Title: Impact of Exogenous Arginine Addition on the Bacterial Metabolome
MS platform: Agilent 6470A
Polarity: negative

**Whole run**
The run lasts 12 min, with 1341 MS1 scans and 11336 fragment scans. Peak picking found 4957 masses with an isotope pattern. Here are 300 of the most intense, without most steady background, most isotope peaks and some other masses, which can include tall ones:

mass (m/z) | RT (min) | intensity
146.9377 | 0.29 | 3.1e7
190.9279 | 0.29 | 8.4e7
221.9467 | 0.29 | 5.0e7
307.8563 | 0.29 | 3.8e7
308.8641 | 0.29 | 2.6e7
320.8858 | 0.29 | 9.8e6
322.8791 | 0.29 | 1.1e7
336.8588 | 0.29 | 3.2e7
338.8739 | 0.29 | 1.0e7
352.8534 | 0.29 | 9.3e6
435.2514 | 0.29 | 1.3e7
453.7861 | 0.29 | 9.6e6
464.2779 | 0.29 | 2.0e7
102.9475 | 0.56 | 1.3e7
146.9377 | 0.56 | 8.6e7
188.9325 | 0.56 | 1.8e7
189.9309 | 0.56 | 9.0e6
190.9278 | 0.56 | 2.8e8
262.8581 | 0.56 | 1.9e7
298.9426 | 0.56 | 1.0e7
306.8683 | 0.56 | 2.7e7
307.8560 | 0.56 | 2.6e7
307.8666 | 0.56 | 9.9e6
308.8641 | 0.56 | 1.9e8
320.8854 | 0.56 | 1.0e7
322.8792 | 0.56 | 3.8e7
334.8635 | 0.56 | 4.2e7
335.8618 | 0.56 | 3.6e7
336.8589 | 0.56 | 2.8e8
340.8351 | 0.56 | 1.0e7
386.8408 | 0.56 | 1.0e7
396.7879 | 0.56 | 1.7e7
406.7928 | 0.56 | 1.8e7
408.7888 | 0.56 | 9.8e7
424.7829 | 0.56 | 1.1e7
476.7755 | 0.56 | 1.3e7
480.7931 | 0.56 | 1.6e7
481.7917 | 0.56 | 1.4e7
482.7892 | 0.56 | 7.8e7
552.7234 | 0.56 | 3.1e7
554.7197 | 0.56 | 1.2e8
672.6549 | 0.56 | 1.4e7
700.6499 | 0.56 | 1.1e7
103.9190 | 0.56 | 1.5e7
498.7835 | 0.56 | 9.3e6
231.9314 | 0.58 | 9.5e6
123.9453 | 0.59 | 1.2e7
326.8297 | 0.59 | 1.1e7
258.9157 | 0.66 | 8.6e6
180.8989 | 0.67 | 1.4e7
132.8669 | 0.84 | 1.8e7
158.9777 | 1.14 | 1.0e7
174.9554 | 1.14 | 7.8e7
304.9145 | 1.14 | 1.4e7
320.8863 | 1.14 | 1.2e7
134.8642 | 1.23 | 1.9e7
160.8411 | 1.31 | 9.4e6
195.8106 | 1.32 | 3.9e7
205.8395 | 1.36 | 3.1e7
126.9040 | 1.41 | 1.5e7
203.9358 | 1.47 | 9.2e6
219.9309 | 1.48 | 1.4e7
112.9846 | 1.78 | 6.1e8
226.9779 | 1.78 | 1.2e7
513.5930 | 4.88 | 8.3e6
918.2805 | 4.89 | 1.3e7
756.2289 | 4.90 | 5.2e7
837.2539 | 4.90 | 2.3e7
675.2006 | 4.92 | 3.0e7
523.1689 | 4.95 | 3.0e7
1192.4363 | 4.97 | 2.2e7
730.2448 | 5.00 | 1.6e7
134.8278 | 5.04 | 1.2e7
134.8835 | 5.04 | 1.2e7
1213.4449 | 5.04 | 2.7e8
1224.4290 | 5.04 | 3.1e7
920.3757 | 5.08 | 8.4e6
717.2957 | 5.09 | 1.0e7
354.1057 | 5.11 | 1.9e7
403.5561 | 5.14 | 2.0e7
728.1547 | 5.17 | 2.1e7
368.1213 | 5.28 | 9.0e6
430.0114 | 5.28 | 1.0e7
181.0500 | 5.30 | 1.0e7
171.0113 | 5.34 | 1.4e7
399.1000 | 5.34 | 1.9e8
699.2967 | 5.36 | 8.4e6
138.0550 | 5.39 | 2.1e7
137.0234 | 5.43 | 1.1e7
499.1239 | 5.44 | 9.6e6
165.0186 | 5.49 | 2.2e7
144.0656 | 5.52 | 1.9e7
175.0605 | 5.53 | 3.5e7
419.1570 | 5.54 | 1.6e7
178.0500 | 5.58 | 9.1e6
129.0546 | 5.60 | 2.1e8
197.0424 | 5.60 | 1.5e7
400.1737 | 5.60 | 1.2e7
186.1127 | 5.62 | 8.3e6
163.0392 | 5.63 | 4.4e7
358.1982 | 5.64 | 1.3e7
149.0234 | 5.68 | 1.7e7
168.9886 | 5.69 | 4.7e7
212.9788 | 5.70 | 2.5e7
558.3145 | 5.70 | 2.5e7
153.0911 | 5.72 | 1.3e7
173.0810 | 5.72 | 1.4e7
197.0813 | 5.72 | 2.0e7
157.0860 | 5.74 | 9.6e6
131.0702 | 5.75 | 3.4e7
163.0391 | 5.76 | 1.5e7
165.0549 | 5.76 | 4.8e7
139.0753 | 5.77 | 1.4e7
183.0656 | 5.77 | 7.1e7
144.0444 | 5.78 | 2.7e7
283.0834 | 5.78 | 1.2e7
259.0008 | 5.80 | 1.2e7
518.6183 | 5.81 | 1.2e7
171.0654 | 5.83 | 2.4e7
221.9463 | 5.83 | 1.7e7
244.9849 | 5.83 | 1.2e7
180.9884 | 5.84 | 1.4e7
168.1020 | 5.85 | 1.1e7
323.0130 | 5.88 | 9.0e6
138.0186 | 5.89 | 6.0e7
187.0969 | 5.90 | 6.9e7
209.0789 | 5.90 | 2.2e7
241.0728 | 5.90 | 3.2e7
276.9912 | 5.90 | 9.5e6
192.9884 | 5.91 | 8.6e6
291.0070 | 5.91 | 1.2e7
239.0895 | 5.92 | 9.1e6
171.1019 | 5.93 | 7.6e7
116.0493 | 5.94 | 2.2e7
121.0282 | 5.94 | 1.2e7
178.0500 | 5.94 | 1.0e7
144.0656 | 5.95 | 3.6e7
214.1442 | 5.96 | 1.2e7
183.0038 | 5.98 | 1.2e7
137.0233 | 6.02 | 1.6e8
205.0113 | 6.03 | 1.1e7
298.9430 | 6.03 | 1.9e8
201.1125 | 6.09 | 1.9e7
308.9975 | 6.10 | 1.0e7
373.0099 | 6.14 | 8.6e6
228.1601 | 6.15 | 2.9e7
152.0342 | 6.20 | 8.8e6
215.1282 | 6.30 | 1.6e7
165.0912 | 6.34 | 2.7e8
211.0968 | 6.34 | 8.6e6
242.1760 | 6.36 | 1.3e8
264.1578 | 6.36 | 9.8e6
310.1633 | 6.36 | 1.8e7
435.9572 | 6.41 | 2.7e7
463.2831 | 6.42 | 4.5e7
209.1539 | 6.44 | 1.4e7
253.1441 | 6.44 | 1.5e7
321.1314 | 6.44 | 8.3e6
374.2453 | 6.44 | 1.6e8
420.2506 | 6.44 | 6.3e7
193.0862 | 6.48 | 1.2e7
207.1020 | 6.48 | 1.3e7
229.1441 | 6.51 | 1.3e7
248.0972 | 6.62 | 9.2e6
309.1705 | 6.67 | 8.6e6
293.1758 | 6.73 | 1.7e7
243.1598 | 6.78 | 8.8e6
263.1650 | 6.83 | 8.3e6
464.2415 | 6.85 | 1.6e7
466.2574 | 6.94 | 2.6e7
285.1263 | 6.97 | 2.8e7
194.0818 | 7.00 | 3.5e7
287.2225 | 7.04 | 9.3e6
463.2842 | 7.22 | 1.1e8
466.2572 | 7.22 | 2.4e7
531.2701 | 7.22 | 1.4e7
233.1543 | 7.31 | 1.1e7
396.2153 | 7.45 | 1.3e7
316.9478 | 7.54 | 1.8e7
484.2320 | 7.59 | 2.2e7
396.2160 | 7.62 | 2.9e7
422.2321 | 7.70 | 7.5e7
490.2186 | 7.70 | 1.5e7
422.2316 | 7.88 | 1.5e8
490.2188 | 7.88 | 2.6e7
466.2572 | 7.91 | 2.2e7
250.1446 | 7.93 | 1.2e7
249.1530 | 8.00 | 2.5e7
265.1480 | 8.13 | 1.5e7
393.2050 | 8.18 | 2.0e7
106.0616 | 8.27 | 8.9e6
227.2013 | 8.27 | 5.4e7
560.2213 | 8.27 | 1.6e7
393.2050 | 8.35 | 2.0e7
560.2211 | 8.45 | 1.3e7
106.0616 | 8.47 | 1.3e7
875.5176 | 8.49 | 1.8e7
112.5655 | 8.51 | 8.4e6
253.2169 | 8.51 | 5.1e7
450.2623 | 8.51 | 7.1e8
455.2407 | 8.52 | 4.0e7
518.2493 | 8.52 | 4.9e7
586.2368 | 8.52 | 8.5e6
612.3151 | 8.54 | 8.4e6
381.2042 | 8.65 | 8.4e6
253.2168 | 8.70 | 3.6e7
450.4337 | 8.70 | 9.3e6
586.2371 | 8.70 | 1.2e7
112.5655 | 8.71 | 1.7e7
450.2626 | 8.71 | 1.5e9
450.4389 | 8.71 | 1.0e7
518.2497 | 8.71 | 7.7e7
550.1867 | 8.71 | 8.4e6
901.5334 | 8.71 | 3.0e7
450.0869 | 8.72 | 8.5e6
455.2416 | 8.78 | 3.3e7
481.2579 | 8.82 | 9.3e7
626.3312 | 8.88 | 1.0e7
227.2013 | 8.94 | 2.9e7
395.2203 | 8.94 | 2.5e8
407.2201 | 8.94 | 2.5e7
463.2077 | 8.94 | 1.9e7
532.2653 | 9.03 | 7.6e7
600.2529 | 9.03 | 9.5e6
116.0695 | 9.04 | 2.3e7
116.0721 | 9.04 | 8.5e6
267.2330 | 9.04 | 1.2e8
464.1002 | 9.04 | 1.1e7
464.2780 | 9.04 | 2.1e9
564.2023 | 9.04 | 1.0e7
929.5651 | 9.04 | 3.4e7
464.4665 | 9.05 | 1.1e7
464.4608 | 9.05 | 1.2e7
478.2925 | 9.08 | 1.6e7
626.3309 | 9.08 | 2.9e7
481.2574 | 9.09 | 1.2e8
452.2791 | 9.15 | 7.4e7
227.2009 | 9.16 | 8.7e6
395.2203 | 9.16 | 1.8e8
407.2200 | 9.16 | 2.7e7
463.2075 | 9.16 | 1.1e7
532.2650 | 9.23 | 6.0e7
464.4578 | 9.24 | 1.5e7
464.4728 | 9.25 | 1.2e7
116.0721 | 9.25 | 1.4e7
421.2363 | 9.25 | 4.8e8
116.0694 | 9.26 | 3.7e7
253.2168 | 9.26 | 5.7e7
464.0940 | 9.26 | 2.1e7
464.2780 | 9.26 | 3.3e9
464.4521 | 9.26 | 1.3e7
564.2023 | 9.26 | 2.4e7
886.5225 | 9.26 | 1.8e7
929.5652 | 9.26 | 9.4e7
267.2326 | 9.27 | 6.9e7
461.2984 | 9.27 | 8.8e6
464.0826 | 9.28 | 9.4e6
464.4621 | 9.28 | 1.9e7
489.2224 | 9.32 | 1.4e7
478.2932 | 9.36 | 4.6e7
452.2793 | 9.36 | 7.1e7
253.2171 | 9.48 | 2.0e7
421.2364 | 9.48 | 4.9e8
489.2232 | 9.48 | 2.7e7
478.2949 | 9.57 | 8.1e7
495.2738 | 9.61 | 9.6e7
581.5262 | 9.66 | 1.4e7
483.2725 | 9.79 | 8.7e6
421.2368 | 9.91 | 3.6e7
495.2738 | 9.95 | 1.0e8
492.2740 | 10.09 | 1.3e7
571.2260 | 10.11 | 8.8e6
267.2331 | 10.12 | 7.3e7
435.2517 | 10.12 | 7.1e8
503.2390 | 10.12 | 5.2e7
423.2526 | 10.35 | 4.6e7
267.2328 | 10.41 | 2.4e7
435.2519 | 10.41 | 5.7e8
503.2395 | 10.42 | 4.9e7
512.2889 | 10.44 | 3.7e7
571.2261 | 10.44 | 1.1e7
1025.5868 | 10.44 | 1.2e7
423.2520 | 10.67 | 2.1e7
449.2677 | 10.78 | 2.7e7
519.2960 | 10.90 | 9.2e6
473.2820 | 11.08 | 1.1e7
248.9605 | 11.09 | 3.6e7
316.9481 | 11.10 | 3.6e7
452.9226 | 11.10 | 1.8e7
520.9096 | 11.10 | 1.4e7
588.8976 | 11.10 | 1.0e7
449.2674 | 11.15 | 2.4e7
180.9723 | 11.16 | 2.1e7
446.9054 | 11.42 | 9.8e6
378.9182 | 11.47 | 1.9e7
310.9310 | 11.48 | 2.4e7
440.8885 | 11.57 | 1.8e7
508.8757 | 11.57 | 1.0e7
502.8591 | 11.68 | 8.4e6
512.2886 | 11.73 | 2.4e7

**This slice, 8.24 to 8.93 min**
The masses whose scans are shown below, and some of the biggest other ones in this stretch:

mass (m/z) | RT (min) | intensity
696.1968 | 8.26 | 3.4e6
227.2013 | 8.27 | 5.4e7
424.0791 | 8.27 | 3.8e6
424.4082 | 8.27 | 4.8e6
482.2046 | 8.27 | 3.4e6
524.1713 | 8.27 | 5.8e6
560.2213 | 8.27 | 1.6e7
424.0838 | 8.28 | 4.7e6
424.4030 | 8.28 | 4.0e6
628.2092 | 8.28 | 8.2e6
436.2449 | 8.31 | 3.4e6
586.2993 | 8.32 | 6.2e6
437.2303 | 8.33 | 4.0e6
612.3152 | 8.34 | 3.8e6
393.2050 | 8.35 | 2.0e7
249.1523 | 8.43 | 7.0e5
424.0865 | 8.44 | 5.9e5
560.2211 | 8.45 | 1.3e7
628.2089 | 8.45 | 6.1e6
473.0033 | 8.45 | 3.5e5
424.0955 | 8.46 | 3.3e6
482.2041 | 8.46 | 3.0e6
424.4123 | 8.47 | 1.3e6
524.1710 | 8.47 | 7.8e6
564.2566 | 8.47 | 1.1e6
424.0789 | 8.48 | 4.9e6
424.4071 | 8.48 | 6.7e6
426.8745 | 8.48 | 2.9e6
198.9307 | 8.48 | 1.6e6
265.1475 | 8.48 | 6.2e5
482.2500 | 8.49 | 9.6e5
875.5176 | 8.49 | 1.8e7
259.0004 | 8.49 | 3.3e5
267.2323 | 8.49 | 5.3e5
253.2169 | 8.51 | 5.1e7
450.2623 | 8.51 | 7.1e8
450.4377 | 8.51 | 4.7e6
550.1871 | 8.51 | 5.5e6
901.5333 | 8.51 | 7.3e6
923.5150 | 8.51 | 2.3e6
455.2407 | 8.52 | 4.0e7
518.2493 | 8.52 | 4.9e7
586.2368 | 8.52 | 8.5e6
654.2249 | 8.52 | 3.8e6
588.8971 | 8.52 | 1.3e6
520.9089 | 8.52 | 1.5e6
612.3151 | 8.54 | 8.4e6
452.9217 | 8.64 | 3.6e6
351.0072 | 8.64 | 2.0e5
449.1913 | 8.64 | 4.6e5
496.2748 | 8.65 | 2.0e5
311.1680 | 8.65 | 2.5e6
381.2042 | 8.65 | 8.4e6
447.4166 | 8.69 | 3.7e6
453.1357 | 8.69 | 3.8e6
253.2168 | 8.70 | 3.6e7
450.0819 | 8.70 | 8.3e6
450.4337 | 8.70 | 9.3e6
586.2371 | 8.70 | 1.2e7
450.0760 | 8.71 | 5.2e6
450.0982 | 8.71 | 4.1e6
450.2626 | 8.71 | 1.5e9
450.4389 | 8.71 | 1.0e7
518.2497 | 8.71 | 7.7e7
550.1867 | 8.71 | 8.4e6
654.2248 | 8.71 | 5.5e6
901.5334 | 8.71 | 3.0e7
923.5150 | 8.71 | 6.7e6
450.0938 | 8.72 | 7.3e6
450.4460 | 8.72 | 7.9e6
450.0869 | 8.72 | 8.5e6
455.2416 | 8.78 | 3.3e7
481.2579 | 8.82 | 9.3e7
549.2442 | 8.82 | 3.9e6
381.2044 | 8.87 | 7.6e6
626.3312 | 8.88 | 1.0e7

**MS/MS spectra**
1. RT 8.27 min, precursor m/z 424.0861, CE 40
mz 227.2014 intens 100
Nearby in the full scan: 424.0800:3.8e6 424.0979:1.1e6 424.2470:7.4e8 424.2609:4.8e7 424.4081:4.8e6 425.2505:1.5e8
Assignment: Likely multiply charged ion. Another ion of the same compound would help confirm this.

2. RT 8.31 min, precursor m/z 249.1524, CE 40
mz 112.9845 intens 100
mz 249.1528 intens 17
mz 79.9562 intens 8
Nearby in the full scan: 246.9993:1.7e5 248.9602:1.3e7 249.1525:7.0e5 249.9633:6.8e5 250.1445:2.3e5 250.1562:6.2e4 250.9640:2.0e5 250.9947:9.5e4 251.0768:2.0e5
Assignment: Ion formula C12H25O3S-; adduct and structure open. Much of the strong signal is not assigned to this ion. The spectrum may be mixed.

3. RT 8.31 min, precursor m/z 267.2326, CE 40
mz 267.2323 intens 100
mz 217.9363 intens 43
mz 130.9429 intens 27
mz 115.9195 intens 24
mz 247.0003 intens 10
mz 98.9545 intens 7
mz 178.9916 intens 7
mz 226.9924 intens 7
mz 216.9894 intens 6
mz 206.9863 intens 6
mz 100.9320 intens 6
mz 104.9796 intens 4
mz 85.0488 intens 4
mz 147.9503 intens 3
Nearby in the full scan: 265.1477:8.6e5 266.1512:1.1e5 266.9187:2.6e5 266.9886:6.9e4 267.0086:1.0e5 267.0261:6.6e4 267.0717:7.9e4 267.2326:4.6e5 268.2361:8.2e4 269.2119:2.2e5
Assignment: Ion formula C17H31O2-; adduct and structure open. May be an in-source fragment. The spectrum may be mixed.

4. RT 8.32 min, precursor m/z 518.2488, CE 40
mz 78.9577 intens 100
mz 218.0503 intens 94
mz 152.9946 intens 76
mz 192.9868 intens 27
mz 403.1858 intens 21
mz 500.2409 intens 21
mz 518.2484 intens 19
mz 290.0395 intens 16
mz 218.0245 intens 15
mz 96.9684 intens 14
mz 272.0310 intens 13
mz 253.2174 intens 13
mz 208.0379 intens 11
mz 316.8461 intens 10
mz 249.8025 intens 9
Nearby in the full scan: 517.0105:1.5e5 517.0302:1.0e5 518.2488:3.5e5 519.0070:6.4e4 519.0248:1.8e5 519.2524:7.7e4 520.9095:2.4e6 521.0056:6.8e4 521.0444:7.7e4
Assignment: Tentatively the lipid LPS 16:0 (C22H44NO9P, [M+Na-2H]-). Another ion of the same compound would help confirm this.
Fragment ions:
- 78.9577 O3P-
- 96.9684 H2O4P-
- 192.9868 C3H7NaO6P-
- 253.2174 C16H29O2-
- 290.0395 C8H14NNaO7P-
- 500.2409 C22H40NNaO8P- (loss of H2O)
- 518.2484 C22H42NNaO9P- precursor

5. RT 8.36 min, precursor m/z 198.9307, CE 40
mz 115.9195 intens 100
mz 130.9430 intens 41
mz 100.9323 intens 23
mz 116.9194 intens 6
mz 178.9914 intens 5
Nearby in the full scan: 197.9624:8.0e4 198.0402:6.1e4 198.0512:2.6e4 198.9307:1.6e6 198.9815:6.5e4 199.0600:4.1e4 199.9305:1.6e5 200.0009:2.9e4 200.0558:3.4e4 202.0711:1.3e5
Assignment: Likely inorganic or metal-containing ion.

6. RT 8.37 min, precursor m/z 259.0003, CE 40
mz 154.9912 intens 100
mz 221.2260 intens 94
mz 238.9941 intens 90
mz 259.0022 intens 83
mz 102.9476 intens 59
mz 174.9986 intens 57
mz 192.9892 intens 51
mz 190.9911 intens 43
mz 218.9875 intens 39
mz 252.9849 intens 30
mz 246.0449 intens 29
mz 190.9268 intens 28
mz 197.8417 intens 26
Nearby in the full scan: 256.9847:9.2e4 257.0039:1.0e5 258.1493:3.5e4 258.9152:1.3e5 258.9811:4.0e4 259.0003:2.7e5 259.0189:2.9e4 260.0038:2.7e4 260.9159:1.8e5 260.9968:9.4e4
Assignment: Reads as copper adduct ion (CuC6H11N3O3Na-).

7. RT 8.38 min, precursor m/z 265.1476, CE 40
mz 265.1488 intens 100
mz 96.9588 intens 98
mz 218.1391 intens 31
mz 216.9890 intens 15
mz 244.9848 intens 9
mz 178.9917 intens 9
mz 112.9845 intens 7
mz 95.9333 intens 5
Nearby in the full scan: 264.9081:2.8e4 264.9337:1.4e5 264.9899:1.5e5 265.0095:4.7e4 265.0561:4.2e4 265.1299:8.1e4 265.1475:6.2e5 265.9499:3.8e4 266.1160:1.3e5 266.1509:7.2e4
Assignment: Likely Dodecyl sulfate, CCCCCCCCCCCCOS(=O)(=O)O or a close isomer (C12H26O4S, [M-H]-). Likely class: Organic sulfuric acids and derivatives.
Fragment ions:
- 96.9588 HO4S- (loss of C12H24)
- 265.1488 C12H25O4S- precursor

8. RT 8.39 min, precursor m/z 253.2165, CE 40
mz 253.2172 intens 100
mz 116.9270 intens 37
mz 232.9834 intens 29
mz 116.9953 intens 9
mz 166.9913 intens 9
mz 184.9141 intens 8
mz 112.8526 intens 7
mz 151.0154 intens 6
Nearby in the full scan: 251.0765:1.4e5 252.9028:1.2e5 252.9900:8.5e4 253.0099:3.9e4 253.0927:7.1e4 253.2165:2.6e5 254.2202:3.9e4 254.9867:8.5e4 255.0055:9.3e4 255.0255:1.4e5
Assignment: Elutes with scan 4, which has this ion among its fragments, so it may be a piece broken off in the ion source. From this scan alone: Ion formula probably C16H29O2-. May be an in-source fragment. The spectrum may be mixed.

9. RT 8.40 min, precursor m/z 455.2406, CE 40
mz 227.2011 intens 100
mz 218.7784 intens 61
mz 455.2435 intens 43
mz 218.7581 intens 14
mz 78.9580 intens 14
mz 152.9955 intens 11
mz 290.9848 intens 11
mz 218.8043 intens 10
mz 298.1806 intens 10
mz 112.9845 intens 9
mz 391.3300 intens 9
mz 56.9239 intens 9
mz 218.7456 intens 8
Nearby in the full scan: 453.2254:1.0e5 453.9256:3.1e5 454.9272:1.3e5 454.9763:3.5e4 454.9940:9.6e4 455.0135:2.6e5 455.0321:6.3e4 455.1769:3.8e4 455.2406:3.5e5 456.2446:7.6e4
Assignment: Probably LPG 14:0, C20H41O9P, as [M-H]-. The spectrum may be mixed.
Fragment ions:
- 78.9580 O3P-
- 152.9955 C3H6O5P-
- 227.2011 C14H27O2-
- 455.2435 C20H40O9P- precursor

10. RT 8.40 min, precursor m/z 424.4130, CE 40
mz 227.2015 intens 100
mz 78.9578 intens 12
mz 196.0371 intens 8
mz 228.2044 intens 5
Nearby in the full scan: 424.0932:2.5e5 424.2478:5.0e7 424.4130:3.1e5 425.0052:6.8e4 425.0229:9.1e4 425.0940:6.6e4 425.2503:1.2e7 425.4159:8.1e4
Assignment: Formula candidates: C27H54NO2- 0.68. Top candidate: [M-H]- of C27H55NO2. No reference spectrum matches. The spectrum may be mixed.

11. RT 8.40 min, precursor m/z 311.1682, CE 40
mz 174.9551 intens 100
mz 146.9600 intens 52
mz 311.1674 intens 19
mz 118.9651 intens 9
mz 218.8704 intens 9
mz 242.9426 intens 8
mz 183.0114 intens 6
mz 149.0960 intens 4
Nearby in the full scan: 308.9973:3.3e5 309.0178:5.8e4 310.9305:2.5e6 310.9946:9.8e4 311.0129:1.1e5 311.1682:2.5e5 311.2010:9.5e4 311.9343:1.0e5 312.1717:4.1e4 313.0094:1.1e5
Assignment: Ion formula C17H27O3S-; adduct and structure open. This scan alone may not settle the call. Much of the strong signal is not assigned to this ion. The spectrum may be mixed.

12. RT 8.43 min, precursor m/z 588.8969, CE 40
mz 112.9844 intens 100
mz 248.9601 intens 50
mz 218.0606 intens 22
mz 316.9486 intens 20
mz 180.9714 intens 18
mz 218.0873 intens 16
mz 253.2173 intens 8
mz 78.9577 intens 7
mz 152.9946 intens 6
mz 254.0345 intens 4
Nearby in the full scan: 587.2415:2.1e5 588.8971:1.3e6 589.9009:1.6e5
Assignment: Likely inorganic or metal-containing ion.

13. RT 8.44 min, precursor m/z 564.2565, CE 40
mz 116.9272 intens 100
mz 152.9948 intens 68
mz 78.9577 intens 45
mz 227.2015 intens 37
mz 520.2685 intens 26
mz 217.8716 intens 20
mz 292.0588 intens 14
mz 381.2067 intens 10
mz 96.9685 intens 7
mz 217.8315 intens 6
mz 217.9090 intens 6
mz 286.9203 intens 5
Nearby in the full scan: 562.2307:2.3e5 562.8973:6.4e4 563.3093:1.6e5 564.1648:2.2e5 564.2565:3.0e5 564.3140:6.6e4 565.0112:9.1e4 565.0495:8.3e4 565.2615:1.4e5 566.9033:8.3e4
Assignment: Ion formula probably C23H44NNaO11P-. Another ion of the same compound would help confirm this.

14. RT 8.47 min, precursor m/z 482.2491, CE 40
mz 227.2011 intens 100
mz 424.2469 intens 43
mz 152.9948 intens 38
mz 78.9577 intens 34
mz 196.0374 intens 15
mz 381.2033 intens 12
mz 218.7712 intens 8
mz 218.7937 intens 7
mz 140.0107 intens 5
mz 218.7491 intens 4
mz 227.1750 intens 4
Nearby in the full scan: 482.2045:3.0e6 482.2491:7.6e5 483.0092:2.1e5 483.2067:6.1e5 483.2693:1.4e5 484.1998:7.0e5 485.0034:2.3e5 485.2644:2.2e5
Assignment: Likely formula C21H42NO9P ([M-H]-, ion C21H41NO9P-). Likely class: Glycerophospholipids. The spectrum may be mixed.
Candidates for C21H42NO9P [M-H]-, with the chance of each:
- CCCCCCCCCCCCCC(=O)OCC(O)COP(=O)(O)OCCNCC(=O)O (in silico) 0.12
- CCCCCCCCCCCCCC(=O)OCC(O)COP(=O)(O)OC(C)C(N)C(=O)O 0.04
- other 0.84
Fragment ions:
- 78.9577 O3P-
- 140.0107 C2H7NO4P-
- 152.9948 C3H6O5P-
- 227.2011 C14H27O2-
- 381.2033 C17H34O7P- (loss of C4H7NO2)
- 424.2469 C19H39NO7P- (loss of C2H2O2)

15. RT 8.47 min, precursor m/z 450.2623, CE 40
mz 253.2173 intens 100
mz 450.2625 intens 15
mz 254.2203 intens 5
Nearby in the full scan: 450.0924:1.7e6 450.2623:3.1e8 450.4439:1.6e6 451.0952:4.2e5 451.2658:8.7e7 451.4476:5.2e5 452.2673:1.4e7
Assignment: lysophosphatidylethanolamine; LPE 16:1; C21H42NO7P; [M-H]-.
Fragment ions:
- 253.2173 C16H29O2- (loss of C5H12NO5P)
- 450.2625 C21H41NO7P- precursor

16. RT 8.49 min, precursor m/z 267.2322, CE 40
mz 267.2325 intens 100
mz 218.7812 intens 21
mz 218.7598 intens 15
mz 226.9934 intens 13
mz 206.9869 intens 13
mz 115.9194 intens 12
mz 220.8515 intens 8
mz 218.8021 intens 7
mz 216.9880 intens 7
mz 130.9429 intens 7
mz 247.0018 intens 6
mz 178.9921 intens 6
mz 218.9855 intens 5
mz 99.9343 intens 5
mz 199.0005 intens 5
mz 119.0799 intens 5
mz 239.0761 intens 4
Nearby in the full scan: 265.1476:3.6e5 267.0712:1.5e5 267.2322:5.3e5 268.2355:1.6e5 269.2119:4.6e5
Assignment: Ion formula probably C17H31O2-. This scan alone may not settle the call.

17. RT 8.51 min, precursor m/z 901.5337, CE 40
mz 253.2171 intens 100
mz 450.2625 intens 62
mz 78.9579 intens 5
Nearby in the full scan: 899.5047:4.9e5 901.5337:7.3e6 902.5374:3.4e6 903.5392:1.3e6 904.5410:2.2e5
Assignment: Appears at about the same time as scan 15, and the two masses fit one molecule, C21H42NO7P, as [M-H]- there and [2M-H]- here. So this ion is probably C42H83N2O14P2-.
Fragment ions:
- 78.9579 O3P-
- 253.2171 C16H29O2-

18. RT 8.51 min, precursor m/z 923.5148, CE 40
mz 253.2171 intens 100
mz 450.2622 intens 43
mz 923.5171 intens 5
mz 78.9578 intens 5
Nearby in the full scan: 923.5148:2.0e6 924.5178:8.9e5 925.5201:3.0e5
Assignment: Appears at about the same time as scan 15, and together they fit one molecule, C21H42NO7P, as [M-H]- there and [2M+Na-2H]- here. So this ion is probably C42H82N2NaO14P2-.
Fragment ions:
- 78.9578 O3P-
- 253.2171 C16H29O2-
- 923.5171 C42H82N2NaO14P2- precursor

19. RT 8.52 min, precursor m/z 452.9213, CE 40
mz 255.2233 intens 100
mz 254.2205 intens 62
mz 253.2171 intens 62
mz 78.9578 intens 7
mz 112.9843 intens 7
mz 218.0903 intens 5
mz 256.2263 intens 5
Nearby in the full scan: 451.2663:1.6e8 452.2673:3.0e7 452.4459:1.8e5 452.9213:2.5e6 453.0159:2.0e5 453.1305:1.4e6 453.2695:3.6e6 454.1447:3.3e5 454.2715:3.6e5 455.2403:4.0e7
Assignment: Likely inorganic or metal-containing ion. This scan alone may not settle the call. The spectrum may be mixed.

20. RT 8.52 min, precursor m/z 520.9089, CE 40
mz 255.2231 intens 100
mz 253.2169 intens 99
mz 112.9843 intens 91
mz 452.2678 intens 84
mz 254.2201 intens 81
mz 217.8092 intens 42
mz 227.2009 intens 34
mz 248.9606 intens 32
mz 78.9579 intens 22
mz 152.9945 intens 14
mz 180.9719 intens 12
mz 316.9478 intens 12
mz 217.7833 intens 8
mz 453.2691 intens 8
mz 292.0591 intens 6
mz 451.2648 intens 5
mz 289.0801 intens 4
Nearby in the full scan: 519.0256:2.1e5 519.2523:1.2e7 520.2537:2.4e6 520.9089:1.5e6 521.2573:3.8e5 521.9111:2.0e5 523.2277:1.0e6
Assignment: Likely inorganic or metal-containing ion. This scan alone may not settle the call. The spectrum may be mixed.

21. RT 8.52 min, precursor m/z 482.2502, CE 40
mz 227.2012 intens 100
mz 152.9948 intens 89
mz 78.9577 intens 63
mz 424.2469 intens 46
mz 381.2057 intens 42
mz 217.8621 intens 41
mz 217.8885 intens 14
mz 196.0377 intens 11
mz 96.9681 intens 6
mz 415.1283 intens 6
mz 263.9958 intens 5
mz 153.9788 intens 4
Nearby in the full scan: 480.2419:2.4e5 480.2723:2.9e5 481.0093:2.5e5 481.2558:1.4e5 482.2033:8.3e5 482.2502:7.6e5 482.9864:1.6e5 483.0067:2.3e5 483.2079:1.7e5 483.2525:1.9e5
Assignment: Likely formula C21H42NO9P ([M-H]-, ion C21H41NO9P-). The spectrum may be mixed.
Candidates for C21H42NO9P [M-H]-, with the chance of each:
- CCCCCCCCCCCCCC(=O)OCC(O)COP(=O)(O)OCCNCC(=O)O (in silico) 0.12
- CCCCCCCCCCCCCC(=O)OCC(O)COP(=O)(O)OC(C)C(N)C(=O)O 0.04
- other 0.84
Fragment ions:
- 78.9577 O3P-
- 96.9681 H2O4P-
- 152.9948 C3H6O5P-
- 227.2012 C14H27O2-
- 424.2469 C19H39NO7P- (loss of C2H2O2)

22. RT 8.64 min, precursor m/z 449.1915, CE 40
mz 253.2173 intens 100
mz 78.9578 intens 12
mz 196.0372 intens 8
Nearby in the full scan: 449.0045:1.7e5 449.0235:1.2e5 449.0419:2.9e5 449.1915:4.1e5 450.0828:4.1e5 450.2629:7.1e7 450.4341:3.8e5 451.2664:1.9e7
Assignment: Probably LPA 14:0, C17H35O7P, as [M-H+HCOONa]-. Another ion of the same compound would help confirm this. The spectrum may be mixed.
Fragment ions:
- 78.9578 O3P-
- 253.2173 C16H29O2- (loss of C2H6NaO7P)

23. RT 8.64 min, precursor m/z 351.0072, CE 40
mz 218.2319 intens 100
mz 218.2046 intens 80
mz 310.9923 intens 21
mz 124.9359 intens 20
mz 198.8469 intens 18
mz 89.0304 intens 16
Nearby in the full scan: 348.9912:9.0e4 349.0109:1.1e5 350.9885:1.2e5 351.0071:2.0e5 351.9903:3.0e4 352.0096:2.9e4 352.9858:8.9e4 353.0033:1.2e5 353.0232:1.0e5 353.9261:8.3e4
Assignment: Likely inorganic or metal-containing ion. This scan alone may not settle the call.

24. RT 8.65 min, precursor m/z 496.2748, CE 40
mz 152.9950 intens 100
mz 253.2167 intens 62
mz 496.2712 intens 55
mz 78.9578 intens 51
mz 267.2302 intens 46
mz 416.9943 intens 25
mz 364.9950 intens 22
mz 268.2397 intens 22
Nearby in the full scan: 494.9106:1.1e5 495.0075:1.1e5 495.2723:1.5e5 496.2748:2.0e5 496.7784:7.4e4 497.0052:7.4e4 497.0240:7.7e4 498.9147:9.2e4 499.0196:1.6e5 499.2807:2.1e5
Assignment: Ion formula probably C23H44O9P-. What was isolated is the M+1 isotope of that ion. The spectrum may be mixed.

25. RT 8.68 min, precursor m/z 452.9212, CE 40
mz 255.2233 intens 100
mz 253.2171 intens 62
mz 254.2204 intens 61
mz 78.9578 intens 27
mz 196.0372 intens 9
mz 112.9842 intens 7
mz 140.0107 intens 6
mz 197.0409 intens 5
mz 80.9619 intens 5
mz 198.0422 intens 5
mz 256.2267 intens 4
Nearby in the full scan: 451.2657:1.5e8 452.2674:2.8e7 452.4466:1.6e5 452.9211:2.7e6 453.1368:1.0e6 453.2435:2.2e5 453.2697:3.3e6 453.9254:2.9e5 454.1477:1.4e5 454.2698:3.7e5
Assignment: Likely inorganic or metal-containing ion. This scan alone may not settle the call. The spectrum may be mixed.

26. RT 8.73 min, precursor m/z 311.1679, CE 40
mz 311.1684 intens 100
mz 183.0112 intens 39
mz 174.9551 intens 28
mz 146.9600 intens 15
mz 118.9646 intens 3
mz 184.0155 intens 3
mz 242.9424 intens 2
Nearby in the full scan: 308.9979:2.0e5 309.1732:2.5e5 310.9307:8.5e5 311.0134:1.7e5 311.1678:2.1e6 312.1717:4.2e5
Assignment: Ion formula C17H27O3S-; adduct and structure open. This scan alone may not settle the call.

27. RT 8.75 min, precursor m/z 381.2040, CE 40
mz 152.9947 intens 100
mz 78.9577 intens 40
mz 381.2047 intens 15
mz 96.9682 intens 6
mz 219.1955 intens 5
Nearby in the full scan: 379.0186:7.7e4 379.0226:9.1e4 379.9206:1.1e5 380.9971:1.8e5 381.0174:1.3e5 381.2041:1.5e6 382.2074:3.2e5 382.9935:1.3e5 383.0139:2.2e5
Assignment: Appears at about the same time as scan 22, and together they fit one molecule, C17H35O7P, as [M-H+HCOONa]- there and [M-H]- here. [M-H]- of LPA 14:0, C17H35O7P.
Fragment ions:
- 78.9577 O3P-
- 96.9682 H2O4P-
- 152.9947 C3H6O5P-
- 219.1955 C12H27O3- (loss of C5H7O4P)
- 381.2047 C17H34O7P- precursor

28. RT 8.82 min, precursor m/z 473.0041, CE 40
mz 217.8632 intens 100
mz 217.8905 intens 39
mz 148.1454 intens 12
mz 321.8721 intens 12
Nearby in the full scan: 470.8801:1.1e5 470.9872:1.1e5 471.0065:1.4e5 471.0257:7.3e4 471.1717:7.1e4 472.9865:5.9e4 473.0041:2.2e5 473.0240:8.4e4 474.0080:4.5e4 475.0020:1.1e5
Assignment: Likely inorganic or metal-containing ion.

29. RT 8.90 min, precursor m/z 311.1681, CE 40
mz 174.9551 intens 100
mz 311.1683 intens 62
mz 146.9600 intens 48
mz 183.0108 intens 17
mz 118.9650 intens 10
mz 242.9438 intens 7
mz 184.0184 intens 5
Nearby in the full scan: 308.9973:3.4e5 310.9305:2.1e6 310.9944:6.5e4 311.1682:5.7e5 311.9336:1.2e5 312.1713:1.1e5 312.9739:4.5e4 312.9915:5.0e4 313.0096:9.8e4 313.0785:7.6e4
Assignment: Ion formula C17H27O3S-; adduct and structure open. This scan alone may not settle the call. Much of the strong signal is not assigned to this ion. The spectrum may be mixed.

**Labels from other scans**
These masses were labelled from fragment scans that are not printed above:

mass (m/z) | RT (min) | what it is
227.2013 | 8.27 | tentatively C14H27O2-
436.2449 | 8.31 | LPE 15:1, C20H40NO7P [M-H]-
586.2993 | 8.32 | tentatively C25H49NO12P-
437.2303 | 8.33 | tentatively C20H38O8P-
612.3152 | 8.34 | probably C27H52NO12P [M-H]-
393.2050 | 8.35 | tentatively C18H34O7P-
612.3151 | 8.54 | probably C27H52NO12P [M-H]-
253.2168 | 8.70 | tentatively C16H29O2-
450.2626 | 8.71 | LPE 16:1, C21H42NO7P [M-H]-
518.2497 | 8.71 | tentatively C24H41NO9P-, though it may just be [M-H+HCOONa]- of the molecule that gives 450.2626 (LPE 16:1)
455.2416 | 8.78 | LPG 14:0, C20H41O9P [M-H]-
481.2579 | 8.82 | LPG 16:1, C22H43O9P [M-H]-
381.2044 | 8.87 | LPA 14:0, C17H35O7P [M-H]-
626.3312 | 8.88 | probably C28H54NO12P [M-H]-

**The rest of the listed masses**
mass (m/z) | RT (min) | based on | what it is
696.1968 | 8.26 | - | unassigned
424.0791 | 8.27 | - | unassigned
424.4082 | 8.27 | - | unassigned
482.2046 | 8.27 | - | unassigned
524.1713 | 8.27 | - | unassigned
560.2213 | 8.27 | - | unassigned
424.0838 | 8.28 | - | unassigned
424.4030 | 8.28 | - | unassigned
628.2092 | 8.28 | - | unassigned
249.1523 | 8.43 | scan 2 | probably C12H25O3S- (the spectrum may be mixed)
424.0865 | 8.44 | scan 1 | probably a multiply charged ion
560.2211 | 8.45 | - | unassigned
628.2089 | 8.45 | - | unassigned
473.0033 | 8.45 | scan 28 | probably an inorganic or metal-containing ion
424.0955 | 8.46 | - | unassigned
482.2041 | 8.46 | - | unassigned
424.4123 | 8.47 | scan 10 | unassigned
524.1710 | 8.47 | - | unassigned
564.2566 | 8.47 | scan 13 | tentatively C23H44NNaO11P-
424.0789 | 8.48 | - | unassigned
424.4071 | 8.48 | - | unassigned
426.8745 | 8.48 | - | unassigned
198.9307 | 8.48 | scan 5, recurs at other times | probably an inorganic or metal-containing ion (perhaps background, or a peak's tail)
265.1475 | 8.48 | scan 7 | likely Dodecyl sulfate or an isomer, C12H26O4S [M-H]-, usually a lab contaminant
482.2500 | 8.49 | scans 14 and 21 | probably C21H42NO9P [M-H]- (the spectrum may be mixed)
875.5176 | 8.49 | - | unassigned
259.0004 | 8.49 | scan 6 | probably a copper adduct ion
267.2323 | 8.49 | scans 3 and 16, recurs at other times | probably C17H31O2- (the spectrum may be mixed) (perhaps background, or a peak's tail)
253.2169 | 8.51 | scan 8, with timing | C16H29O2-, probably an in-source fragment of the molecule that gives 450.2623 (LPE 16:1)
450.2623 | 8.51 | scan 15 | LPE 16:1, C21H42NO7P [M-H]-
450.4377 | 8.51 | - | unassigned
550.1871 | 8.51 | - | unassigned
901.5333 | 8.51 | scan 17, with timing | probably [2M-H]- of the molecule that gives 450.2623 (LPE 16:1)
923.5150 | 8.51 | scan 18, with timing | probably [2M+Na-2H]- of the molecule that gives 450.2623 (LPE 16:1)
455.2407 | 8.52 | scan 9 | likely LPG 14:0, C20H41O9P [M-H]- (the spectrum may be mixed)
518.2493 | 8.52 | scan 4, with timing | tentatively LPS 16:0, C22H44NO9P [M+Na-2H]-, though it may just be [M-H+HCOONa]- of the molecule that gives 450.2623 (LPE 16:1)
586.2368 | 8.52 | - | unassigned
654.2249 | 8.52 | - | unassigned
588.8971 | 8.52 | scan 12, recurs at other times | probably an inorganic or metal-containing ion (perhaps background, or a peak's tail)
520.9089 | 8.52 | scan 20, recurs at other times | probably an inorganic or metal-containing ion (perhaps background, or a peak's tail)
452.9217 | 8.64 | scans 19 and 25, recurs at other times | probably an inorganic or metal-containing ion (perhaps background, or a peak's tail)
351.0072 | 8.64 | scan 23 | probably an inorganic or metal-containing ion
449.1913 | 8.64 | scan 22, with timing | probably [M-H+HCOONa]- of the molecule that gives 381.2042 (LPA 14:0)
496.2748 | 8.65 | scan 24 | perhaps an isotope peak of C23H44O9P-
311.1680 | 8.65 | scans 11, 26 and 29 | probably C17H27O3S- (the spectrum may be mixed)
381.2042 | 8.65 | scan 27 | LPA 14:0, C17H35O7P [M-H]-
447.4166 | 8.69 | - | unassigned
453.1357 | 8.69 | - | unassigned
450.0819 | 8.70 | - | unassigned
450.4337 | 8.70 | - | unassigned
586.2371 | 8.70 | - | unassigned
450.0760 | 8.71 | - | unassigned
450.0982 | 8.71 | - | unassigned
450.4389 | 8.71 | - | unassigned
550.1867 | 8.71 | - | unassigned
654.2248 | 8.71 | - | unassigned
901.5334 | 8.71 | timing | probably [2M-H]- of the molecule that gives 450.2626 (LPE 16:1)
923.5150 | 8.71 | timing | probably [2M+Na-2H]- of the molecule that gives 450.2626 (LPE 16:1)
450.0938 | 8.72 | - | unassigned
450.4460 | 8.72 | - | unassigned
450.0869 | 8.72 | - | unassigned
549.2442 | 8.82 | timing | probably [M-H+HCOONa]- of the molecule that gives 481.2579 (LPG 16:1)

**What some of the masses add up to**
- At 8.51 min, 4 masses probably come from one molecule, LPE 16:1 (C21H42NO7P): 450.2623 [M-H]-, 901.5333 [2M-H]-, 923.5150 [2M+Na-2H]- and 253.2169 fragment.
- At 8.65 min, 2 masses probably come from one molecule, LPA 14:0 (C17H35O7P): 381.2042 [M-H]- and 449.1913 [M-H+HCOONa]-.
- At 8.71 min, 3 masses probably come from one molecule, LPE 16:1 (C21H42NO7P): 450.2626 [M-H]-, 901.5334 [2M-H]- and 923.5150 [2M+Na-2H]-.
- At 8.82 min, 2 masses probably come from one molecule, LPG 16:1 (C22H43O9P): 481.2579 [M-H]- and 549.2442 [M-H+HCOONa]-.